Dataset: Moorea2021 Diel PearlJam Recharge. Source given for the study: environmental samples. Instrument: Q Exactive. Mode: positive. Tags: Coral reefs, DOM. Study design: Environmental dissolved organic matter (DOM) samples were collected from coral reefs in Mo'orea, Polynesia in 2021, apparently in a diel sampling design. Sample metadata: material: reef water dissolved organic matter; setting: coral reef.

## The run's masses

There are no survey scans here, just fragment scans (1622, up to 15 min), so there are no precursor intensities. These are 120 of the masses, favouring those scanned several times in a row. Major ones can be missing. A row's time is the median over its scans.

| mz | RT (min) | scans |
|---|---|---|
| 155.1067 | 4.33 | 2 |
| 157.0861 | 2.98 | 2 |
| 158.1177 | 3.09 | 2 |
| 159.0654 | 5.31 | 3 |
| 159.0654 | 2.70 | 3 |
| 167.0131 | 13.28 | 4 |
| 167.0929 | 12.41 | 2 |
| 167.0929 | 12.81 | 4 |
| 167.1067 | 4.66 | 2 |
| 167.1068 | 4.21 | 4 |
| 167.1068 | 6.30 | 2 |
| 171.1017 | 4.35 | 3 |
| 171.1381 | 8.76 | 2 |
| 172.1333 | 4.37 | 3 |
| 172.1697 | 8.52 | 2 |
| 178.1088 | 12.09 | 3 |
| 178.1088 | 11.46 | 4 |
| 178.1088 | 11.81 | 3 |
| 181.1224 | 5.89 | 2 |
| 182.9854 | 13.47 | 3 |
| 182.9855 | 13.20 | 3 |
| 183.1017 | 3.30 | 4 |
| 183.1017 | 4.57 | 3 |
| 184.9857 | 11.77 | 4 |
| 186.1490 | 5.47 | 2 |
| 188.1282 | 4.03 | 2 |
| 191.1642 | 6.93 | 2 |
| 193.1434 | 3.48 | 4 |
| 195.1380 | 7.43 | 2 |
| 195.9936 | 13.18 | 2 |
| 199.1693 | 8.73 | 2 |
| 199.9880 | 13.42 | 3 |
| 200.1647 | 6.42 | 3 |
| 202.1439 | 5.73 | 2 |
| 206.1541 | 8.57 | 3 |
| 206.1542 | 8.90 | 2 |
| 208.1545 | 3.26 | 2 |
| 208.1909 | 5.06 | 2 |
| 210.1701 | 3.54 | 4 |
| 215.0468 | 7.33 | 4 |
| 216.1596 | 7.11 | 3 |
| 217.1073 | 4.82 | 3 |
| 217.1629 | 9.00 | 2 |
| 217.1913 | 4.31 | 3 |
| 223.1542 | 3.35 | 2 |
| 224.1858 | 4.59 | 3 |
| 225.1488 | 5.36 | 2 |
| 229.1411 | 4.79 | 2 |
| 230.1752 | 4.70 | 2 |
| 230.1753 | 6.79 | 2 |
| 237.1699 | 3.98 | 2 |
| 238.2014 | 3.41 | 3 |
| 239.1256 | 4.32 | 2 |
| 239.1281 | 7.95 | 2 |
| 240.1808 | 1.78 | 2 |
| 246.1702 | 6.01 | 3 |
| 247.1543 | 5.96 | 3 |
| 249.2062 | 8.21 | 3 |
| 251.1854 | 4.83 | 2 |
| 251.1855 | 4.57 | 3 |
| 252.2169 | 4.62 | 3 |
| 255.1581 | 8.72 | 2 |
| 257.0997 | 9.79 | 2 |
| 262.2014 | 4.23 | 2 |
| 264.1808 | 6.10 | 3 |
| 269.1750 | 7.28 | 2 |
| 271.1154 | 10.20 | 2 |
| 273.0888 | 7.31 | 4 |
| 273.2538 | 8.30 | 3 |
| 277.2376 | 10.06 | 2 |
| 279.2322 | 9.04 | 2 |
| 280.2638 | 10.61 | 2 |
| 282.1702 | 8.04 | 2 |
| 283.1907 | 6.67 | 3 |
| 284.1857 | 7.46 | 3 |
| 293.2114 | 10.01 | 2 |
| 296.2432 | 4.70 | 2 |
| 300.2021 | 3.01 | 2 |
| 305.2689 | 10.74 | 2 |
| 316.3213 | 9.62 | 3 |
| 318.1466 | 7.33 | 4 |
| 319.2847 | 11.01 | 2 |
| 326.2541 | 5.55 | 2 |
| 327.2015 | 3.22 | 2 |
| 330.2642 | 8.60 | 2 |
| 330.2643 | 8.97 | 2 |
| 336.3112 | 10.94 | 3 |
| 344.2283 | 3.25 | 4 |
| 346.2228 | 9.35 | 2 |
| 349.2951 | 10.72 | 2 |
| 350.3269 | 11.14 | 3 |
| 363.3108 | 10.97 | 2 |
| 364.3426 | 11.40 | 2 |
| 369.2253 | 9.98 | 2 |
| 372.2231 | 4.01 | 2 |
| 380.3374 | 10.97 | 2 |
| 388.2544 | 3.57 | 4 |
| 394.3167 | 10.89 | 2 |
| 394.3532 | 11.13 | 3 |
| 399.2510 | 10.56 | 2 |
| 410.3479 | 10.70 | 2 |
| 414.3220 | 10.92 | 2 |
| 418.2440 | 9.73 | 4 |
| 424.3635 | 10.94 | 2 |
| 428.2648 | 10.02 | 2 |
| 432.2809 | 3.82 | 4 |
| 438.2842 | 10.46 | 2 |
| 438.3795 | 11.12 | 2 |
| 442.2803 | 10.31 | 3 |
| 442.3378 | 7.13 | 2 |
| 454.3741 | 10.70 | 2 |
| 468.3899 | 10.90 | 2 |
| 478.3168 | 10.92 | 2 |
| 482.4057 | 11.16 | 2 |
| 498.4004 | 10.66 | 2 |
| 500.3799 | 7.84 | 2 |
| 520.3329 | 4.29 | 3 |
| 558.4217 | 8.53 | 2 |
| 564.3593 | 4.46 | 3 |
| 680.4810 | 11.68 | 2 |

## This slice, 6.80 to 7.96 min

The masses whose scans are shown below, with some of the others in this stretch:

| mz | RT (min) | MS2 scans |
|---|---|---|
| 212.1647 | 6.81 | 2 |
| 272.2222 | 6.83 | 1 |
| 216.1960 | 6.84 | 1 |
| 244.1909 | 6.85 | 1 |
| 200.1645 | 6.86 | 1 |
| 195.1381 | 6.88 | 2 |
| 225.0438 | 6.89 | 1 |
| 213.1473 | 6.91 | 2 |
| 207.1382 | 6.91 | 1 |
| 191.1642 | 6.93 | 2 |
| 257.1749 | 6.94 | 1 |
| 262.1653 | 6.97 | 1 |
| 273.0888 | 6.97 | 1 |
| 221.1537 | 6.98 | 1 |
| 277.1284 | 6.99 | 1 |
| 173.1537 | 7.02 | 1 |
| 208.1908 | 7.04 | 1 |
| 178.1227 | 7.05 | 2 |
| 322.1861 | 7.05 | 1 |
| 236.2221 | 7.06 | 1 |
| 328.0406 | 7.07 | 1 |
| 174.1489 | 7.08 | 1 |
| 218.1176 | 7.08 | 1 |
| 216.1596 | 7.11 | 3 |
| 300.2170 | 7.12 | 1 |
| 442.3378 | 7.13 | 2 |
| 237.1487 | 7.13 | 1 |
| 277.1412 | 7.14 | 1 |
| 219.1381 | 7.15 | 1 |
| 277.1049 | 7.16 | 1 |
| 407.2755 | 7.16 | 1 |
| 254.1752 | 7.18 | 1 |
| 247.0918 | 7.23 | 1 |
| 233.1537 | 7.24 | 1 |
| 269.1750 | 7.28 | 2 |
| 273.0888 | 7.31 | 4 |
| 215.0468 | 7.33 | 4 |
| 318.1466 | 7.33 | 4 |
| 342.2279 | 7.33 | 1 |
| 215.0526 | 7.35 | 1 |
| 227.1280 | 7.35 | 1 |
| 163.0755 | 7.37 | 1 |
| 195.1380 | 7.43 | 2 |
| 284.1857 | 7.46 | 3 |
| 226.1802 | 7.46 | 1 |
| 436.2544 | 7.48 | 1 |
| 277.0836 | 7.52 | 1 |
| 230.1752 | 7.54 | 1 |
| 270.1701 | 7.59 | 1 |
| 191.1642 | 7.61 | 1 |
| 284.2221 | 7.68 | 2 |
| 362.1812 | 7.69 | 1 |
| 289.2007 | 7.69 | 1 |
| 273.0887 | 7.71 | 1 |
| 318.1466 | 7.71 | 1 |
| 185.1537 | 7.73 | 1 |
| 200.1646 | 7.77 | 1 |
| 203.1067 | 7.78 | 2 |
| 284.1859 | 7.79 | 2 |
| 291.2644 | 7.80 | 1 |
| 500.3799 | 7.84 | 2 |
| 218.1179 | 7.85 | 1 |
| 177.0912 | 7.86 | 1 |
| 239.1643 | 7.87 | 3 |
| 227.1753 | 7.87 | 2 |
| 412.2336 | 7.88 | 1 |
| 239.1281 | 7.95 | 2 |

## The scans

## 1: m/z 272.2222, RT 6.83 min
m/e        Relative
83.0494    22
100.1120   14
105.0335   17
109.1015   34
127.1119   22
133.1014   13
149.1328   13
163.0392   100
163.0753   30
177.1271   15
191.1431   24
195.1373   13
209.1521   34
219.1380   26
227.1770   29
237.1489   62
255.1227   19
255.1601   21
Ion formula probably C15H30NO3+.

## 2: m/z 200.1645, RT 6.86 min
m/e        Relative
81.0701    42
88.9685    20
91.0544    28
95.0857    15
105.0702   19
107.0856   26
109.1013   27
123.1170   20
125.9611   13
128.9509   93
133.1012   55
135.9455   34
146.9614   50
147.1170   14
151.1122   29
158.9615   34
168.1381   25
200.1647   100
Ion C11H22NO2+, likely [M+H]+ of C11H21NO2; structure open.
Peak assignments: 81.0701: C6H9+ (C5H13NO2 lost) | 91.0544: C7H7+ | 95.0857: C7H11+ (C4H11NO2 lost) | 105.0702: C8H9+ | 107.0856: C8H11+ | 109.1013: C8H13+ (C3H9NO2 lost) | 123.1170: C9H15+ (C2H7NO2 lost) | 133.1012: C10H13+ | 147.1170: C11H15+ (2 H2O + NH3 lost) | 151.1122: C10H15O+ | 168.1381: C10H18NO+ (CH4O lost) | 200.1647: precursor

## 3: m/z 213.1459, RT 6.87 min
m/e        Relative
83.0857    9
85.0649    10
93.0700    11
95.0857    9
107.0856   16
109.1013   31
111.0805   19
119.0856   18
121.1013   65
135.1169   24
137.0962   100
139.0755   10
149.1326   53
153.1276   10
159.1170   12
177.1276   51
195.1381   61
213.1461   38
Ion formula probably C10H22NaO3+. Another ion of the same compound would help confirm this.

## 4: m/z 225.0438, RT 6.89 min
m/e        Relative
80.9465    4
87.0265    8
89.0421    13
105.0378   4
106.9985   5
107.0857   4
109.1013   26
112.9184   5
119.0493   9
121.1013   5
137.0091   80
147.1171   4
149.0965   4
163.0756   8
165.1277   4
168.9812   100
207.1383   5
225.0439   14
Neutral losses: C4H8 to 168.9812. Tentative formulas, best first: C8H9N4O2S+ 0.09. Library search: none.

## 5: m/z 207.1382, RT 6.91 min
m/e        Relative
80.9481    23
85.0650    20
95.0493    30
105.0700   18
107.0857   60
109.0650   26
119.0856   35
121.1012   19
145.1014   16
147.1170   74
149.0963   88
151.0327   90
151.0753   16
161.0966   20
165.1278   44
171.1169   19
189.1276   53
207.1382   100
The ion is C13H19O2+.
Peak assignments: 85.0650: C5H9O+ (C8H10O lost) | 95.0493: C6H7O+ (C7H12O lost) | 105.0700: C8H9+ (C5H10O2 lost) | 107.0857: C8H11+ (C5H8O2 lost) | 109.0650: C7H9O+ (C6H10O lost) | 119.0856: C9H11+ (C4H8O2 lost) | 121.1012: C9H13+ (C4H6O2 lost) | 145.1014: C11H13+ (C2H6O2 lost) | 147.1170: C11H15+ (C2H4O2 lost) | 149.0963: C10H13O+ (C3H6O lost) | 151.0753: C9H11O2+ (C4H8 lost) | 161.0966: C11H13O+ (C2H6O lost) | 165.1278: C11H17O+ (C2H2O lost) | 171.1169: C13H15+ (2 H2O lost) | 189.1276: C13H17O+ (H2O lost) | 207.1382: precursor

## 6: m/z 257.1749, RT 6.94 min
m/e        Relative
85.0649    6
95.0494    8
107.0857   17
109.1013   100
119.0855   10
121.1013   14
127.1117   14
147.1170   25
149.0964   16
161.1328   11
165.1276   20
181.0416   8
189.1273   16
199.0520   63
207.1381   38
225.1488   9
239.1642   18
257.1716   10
Ion C14H25O4+, likely [M+H]+ of C14H24O4; structure open.
Peak assignments: 85.0649: C5H9O+ (C9H16O3 lost) | 95.0494: C6H7O+ (C8H18O3 lost) | 107.0857: C8H11+ (C6H14O4 lost) | 109.1013: C8H13+ (C6H12O4 lost) | 119.0855: C9H11+ | 121.1013: C9H13+ (C5H12O4 lost) | 127.1117: C8H15O+ (C6H10O3 lost) | 147.1170: C11H15+ | 161.1328: C12H17+ | 165.1276: C11H17O+ (C3H8O3 lost) | 189.1273: C13H17O+ | 207.1381: C13H19O2+ | 225.1488: C13H21O3+ (CH4O lost) | 239.1642: C14H23O3+ (H2O lost)

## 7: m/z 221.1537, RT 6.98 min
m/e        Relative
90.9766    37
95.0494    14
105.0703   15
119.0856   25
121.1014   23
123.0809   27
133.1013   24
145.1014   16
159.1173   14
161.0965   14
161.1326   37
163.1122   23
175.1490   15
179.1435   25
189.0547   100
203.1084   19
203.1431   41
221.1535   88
The ion is C14H21O2+.
Peak assignments: 95.0494: C6H7O+ (C8H14O lost) | 105.0703: C8H9+ (C6H12O2 lost) | 119.0856: C9H11+ (C5H10O2 lost) | 121.1014: C9H13+ (C5H8O2 lost) | 123.0809: C8H11O+ (C6H10O lost) | 133.1013: C10H13+ (C4H8O2 lost) | 145.1014: C11H13+ (C3H8O2 lost) | 159.1173: C12H15+ (C2H6O2 lost) | 161.0965: C11H13O+ (C3H8O lost) | 161.1326: C12H17+ (C2H4O2 lost) | 163.1122: C11H15O+ (C3H6O lost) | 175.1490: C13H19+ (CH2O2 lost) | 179.1435: C12H19O+ (C2H2O lost) | 203.1431: C14H19O+ (H2O lost) | 221.1535: precursor

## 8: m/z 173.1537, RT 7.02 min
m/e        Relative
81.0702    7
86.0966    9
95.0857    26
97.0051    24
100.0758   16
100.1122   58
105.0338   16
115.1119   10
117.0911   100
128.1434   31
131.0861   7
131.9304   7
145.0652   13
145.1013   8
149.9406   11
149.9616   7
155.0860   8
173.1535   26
Ion C10H21O2+, likely [M+H]+ of C10H20O2; structure open.

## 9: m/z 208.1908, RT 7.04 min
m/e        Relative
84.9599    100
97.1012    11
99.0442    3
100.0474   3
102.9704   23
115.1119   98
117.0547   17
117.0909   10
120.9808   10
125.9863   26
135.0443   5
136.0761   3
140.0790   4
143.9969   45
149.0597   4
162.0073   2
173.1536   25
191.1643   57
Ion C10H26NO3+, likely [M+NH4]+ of C10H22O3; structure open. Much of the strong signal is not assigned to this ion.

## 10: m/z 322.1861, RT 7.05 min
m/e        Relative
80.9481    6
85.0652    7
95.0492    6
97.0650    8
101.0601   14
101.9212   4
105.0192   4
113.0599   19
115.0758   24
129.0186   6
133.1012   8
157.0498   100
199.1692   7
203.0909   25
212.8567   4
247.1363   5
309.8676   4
Ion formula probably C14H28NO7+. A better scan would help confirm this.
Peak assignments: 85.0652: C5H9O+ | 95.0492: C6H7O+ | 97.0650: C6H9O+ | 101.0601: C5H9O2+ | 113.0599: C6H9O2+ | 115.0758: C6H11O2+ | 129.0186: C5H5O4+ | 133.1012: C10H13+ | 157.0498: C7H9O4+ | 199.1692: C12H23O2+ (C2H5NO5 lost) | 203.0909: C9H15O5+ (C5H13NO2 lost)

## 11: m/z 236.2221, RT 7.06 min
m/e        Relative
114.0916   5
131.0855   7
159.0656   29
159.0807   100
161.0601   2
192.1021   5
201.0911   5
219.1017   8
Formula: undetermined. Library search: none.

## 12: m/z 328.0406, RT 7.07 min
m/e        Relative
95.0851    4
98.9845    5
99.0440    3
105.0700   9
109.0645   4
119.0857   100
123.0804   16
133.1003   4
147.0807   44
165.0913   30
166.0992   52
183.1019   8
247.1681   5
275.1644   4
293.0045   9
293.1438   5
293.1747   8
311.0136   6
Small ions: 123.0804 C8H11O+, 119.0857 C9H11+, 105.0700 C8H9+. Tentative formulas, best first: C14H15ClNO4S+ 0.42. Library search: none.

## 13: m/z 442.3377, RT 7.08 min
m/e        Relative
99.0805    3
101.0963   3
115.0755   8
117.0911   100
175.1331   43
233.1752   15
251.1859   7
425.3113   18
[M+NH4]+ of C21H44O8, probably PPG (7), CC(O)COC(C)COC(C)COC(C)COC(C)COC(C)COC(C)CO. Likely class: Organooxygen compounds.
Ranked candidates for C21H44O8 [M+NH4]+: PPG (7), CC(O)COC(C)COC(C)COC(C)COC(C)COC(C)COC(C)CO, p=0.76 | CC(O)COCC(C)OCC(C)OCC(C)OCC(C)OCC(C)OCC(C)O, p=0.04 | not listed, p=0.20
Peak assignments: 115.0755: C6H11O2+ | 117.0911: C6H13O2+ | 175.1331: C9H19O3+ | 233.1752: C12H25O4+ | 251.1859: C12H27O5+ (C9H21NO3 lost) | 425.3113: C21H45O8+ (NH3 lost)

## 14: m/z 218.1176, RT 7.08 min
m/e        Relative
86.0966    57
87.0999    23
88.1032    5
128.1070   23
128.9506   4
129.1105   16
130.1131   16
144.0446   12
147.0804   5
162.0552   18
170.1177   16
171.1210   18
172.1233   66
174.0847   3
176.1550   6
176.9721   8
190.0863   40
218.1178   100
Ion formula probably C13H16NO2+.

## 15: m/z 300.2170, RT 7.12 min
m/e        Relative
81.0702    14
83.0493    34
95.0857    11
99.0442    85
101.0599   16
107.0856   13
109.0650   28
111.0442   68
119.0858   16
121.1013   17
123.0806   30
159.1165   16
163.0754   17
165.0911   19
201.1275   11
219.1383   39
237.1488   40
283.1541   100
Ion C16H30NO4+, likely [M+NH4]+ of C16H26O4; structure open.
Peak assignments: 81.0702: C6H9+ | 83.0493: C5H7O+ | 95.0857: C7H11+ | 99.0442: C5H7O2+ | 101.0599: C5H9O2+ (C11H21NO2 lost) | 107.0856: C8H11+ (C8H19NO4 lost) | 109.0650: C7H9O+ (C9H21NO3 lost) | 111.0442: C6H7O2+ (C10H23NO2 lost) | 119.0858: C9H11+ | 121.1013: C9H13+ (C7H17NO4 lost) | 123.0806: C8H11O+ (C8H19NO3 lost) | 159.1165: C12H15+ | 163.0754: C10H11O2+ | 165.0911: C10H13O2+ | 201.1275: C14H17O+ | 219.1383: C14H19O2+ | 237.1488: C14H21O3+

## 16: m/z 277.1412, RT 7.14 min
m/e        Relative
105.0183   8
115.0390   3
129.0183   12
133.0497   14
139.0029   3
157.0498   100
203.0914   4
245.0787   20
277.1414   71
Ion formula probably C14H22NaO4+. Another ion of the same compound would help confirm this.
Peak assignments: 105.0183: C3H5O4+ (C11H17Na lost) | 129.0183: C5H5O4+ (C9H17Na lost) | 133.0497: C5H9O4+ (C9H13Na lost) | 157.0498: C7H9O4+ (C7H13Na lost) | 277.1414: precursor

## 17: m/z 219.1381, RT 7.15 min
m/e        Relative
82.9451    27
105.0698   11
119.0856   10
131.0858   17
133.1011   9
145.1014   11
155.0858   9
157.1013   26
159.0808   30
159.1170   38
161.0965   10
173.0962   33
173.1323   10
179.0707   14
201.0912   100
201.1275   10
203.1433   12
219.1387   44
The ion is C14H19O2+.
Peak assignments: 105.0698: C8H9+ (C6H10O2 lost) | 119.0856: C9H11+ (C5H8O2 lost) | 131.0858: C10H11+ (C4H8O2 lost) | 133.1011: C10H13+ (C4H6O2 lost) | 145.1014: C11H13+ (C3H6O2 lost) | 155.0858: C12H11+ | 157.1013: C12H13+ (C2H6O2 lost) | 159.0808: C11H11O+ (C3H8O lost) | 159.1170: C12H15+ (C2H4O2 lost) | 161.0965: C11H13O+ (C3H6O lost) | 173.0962: C12H13O+ (C2H6O lost) | 173.1323: C13H17+ (CH2O2 lost) | 201.1275: C14H17O+ (H2O lost) | 219.1387: precursor

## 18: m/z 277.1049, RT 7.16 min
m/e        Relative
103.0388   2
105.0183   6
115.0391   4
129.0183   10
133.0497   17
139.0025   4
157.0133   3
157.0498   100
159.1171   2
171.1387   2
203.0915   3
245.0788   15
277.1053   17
Ion C13H18NaO5+, likely [M+Na]+ of C13H18O5; structure open. Another ion of the same compound would help confirm this.
Peak assignments: 105.0183: C3H5O4+ (C10H13NaO lost) | 129.0183: C5H5O4+ (C8H13NaO lost) | 133.0497: C5H9O4+ (C8H9NaO lost) | 157.0498: C7H9O4+ (C6H9NaO lost) | 245.0788: C12H14NaO4+ (CH4O lost) | 277.1053: precursor

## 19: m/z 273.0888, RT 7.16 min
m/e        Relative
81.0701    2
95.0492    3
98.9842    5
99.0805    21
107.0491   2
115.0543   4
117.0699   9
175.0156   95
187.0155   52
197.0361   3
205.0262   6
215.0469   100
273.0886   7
Ion formula probably C12H18O5P+.
Peak assignments: 98.9842: H4O4P+ (C12H14O lost) | 99.0805: C6H11O+ (C6H7O4P lost) | 115.0543: C9H7+ | 117.0699: C9H9+ (C3H9O5P lost) | 175.0156: C6H8O4P+ (C6H10O lost) | 187.0155: C7H8O4P+ (C5H10O lost) | 205.0262: C7H10O5P+ (C5H8 lost) | 215.0469: C9H12O4P+ (C3H6O lost) | 273.0886: precursor

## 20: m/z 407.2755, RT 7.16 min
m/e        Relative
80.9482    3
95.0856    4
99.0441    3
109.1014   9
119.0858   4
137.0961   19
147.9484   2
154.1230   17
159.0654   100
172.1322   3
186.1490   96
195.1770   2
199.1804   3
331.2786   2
Ion formula probably C19H39N2O7+. Another ion of the same compound would help confirm this.
Peak assignments: 95.0856: C7H11+ | 109.1014: C8H13+ | 119.0858: C9H11+ | 137.0961: C9H13O+ | 154.1230: C9H16NO+ | 159.0654: C7H11O4+ | 186.1490: C10H20NO2+

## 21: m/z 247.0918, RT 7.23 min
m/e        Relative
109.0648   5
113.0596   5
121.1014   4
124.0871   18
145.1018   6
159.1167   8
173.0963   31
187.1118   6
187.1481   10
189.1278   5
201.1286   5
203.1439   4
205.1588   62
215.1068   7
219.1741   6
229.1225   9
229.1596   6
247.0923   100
Small ions: 159.1167 C12H15+, 145.1018 C11H13+, 124.0871 C6H10N3+, 121.1014 C9H13+, 113.0596 C6H9O2+, 109.0648 C7H9O+. Formula: undetermined. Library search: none.

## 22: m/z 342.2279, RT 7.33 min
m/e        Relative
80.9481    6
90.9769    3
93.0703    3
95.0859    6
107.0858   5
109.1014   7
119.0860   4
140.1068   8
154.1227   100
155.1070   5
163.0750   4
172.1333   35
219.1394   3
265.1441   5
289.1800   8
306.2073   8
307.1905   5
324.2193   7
Ion C18H32NO5+, likely [M+H]+ of C18H31NO5; structure open.
Ranked candidates for C18H31NO5 [M+H]+: O=C(O)CCCCCCCC(=O)NCC1(CC(=O)O)CCCCC1 (in silico), p=0.12 | not listed, p=0.88
Peak assignments: 95.0859: C7H11+ | 107.0858: C8H11+ | 109.1014: C8H13+ | 119.0860: C9H11+ | 140.1068: C8H14NO+ | 154.1227: C9H16NO+ (C9H16O4 lost) | 155.1070: C9H15O2+ (C9H17NO3 lost) | 172.1333: C9H18NO2+ (C9H14O3 lost) | 265.1441: C15H21O4+ | 289.1800: C18H25O3+ (2 H2O + NH3 lost) | 306.2073: C18H28NO3+ (2 H2O lost) | 307.1905: C18H27O4+ (H2O + NH3 lost)

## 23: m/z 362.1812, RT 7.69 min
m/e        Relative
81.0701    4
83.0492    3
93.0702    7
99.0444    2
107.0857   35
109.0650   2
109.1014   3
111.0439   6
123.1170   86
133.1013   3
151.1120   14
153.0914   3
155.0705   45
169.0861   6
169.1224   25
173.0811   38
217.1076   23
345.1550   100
Ion C16H28NO8+, likely [M+NH4]+ of C16H24O8; structure open.
Ranked candidates for C16H24O8 [M+NH4]+: 1,4,11,14-tetraoxacycloicosane-5,10,15,20-tetrone, O=C1CCCCC(=O)OCCOC(=O)CCCCC(=O)OCCO1, p=0.53 | 1,6,11,16-tetraoxacycloicosane-2,5,12,15-tetrone, O=C1CCC(=O)OCCCCOC(=O)CCC(=O)OCCCCO1, p=0.03 | not listed, p=0.44
Peak assignments: 81.0701: C6H9+ | 93.0702: C7H9+ | 107.0857: C8H11+ | 111.0439: C6H7O2+ | 123.1170: C9H15+ | 151.1120: C10H15O+ | 155.0705: C8H11O3+ | 169.0861: C9H13O3+ (C7H15NO5 lost) | 169.1224: C10H17O2+ (C6H11NO6 lost) | 173.0811: C8H13O4+ (C8H15NO4 lost) | 217.1076: C10H17O5+ (C6H11NO3 lost) | 345.1550: C16H25O8+ (NH3 lost)

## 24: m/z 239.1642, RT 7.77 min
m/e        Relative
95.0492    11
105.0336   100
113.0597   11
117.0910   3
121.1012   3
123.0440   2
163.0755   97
Ion C14H23O3+, likely [M+H]+ of C14H22O3; structure open.
Peak assignments: 95.0492: C6H7O+ (C8H16O2 lost) | 105.0336: C7H5O+ | 113.0597: C6H9O2+ (C8H14O lost)

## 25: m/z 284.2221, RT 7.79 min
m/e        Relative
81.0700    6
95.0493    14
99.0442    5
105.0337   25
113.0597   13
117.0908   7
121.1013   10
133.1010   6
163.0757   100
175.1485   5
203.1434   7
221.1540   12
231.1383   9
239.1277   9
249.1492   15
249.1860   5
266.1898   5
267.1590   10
Ion C16H30NO3+, likely [M+NH4]+ of C16H26O3; structure open. Much of the strong signal is not assigned to this ion.

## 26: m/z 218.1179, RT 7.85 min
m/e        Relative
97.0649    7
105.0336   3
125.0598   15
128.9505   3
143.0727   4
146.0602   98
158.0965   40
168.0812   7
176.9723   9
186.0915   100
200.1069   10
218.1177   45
Ion C13H16NO2+, likely [M+H]+ of C13H15NO2; structure open.
Peak assignments: 97.0649: C6H9O+ (C7H7NO lost) | 125.0598: C7H9O2+ (C6H7N lost) | 146.0602: C9H8NO+ (C4H8O lost) | 158.0965: C11H12N+ (C2H4O2 lost) | 168.0812: C12H10N+ | 186.0915: C12H12NO+ (CH4O lost) | 200.1069: C13H14NO+ (H2O lost) | 218.1177: precursor

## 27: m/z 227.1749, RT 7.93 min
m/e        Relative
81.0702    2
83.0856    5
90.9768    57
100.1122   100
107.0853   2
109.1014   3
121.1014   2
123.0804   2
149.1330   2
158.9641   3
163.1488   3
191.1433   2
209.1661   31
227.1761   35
Tentatively 1,8-diazacyclotetradecane-2,7-dione, O=C1CCCCC(=O)NCCCCCCN1 (C12H22N2O2, [M+H]+). A better scan would help confirm this.
Ranked candidates for C12H22N2O2 [M+H]+: 1,8-diazacyclotetradecane-2,7-dione, O=C1CCCCC(=O)NCCCCCCN1, p=0.54 | not listed, p=0.46
Peak assignments: 83.0856: C6H11+ (C6H12N2O2 lost) | 100.1122: C6H14N+ (C6H9NO2 lost) | 209.1661: C12H21N2O+ (H2O lost) | 227.1761: precursor

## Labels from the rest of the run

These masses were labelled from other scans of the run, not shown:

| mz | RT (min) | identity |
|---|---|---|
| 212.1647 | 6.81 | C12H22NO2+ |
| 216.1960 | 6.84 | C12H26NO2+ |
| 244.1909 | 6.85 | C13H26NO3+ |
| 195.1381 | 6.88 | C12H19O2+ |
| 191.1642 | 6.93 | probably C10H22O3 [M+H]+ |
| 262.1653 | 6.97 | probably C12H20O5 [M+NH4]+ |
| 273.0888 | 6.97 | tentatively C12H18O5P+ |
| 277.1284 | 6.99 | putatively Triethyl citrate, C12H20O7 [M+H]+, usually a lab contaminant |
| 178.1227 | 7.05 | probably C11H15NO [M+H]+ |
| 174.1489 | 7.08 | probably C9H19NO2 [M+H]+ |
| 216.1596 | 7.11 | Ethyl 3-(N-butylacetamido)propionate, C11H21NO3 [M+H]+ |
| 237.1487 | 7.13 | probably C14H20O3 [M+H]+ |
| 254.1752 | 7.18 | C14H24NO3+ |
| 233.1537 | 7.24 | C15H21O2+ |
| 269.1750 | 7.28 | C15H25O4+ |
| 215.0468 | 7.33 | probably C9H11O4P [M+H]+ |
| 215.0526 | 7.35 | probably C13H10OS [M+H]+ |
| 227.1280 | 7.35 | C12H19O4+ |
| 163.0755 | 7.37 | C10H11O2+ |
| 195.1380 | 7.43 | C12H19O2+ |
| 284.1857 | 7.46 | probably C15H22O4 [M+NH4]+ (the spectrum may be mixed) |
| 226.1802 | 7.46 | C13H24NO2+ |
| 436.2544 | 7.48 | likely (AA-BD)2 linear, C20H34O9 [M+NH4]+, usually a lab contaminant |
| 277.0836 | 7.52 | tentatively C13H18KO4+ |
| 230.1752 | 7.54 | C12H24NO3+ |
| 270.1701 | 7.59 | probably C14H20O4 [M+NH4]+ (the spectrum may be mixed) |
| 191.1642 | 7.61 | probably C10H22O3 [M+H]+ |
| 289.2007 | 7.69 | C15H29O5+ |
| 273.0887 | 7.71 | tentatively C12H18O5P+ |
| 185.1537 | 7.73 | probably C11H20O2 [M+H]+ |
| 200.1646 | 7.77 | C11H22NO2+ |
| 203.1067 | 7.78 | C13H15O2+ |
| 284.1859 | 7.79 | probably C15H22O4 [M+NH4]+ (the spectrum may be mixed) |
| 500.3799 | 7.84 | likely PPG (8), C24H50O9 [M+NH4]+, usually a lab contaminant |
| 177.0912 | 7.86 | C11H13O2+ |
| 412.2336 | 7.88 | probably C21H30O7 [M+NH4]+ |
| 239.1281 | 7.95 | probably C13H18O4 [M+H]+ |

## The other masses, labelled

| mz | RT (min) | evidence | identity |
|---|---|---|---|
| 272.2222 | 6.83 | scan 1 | tentatively C15H30NO3+ |
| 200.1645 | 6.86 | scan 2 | probably C11H21NO2 [M+H]+ |
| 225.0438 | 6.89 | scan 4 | no label |
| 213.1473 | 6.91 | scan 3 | tentatively C10H22NaO3+ |
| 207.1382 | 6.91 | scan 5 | C13H19O2+ |
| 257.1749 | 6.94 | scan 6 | probably C14H24O4 [M+H]+ |
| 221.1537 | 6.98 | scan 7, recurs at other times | C14H21O2+ (perhaps background, or a peak's tail) |
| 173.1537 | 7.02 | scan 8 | probably C10H20O2 [M+H]+ |
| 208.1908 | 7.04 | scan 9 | probably C10H22O3 [M+NH4]+ (the spectrum may be mixed) |
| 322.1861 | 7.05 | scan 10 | tentatively C14H28NO7+ |
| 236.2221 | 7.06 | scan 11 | no label |
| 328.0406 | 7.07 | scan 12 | no label |
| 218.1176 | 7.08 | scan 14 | tentatively C13H16NO2+ |
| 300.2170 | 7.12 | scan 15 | probably C16H26O4 [M+NH4]+ |
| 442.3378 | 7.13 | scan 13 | likely PPG (7), C21H44O8 [M+NH4]+, usually a lab contaminant |
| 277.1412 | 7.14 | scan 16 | tentatively C14H22NaO4+ |
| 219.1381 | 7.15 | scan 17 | C14H19O2+ |
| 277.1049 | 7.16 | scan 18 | probably C13H18O5 [M+Na]+ |
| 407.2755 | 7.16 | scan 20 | tentatively C19H39N2O7+ |
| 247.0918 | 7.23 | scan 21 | no label |
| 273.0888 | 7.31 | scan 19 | tentatively C12H18O5P+ |
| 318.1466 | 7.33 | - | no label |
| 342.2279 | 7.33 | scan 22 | probably C18H31NO5 [M+H]+ |
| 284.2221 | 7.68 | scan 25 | probably C16H26O3 [M+NH4]+ (the spectrum may be mixed) |
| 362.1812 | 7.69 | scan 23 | probably C16H24O8 [M+NH4]+ |
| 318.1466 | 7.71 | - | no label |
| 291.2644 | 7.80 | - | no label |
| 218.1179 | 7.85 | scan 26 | probably C13H15NO2 [M+H]+ |
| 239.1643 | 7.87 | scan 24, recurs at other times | probably C14H22O3 [M+H]+ (perhaps background, or a peak's tail) |
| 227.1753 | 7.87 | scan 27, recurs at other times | tentatively 1,8-diazacyclotetradecane-2,7-dione, C12H22N2O2 [M+H]+, usually a lab contaminant (perhaps background, or a peak's tail) |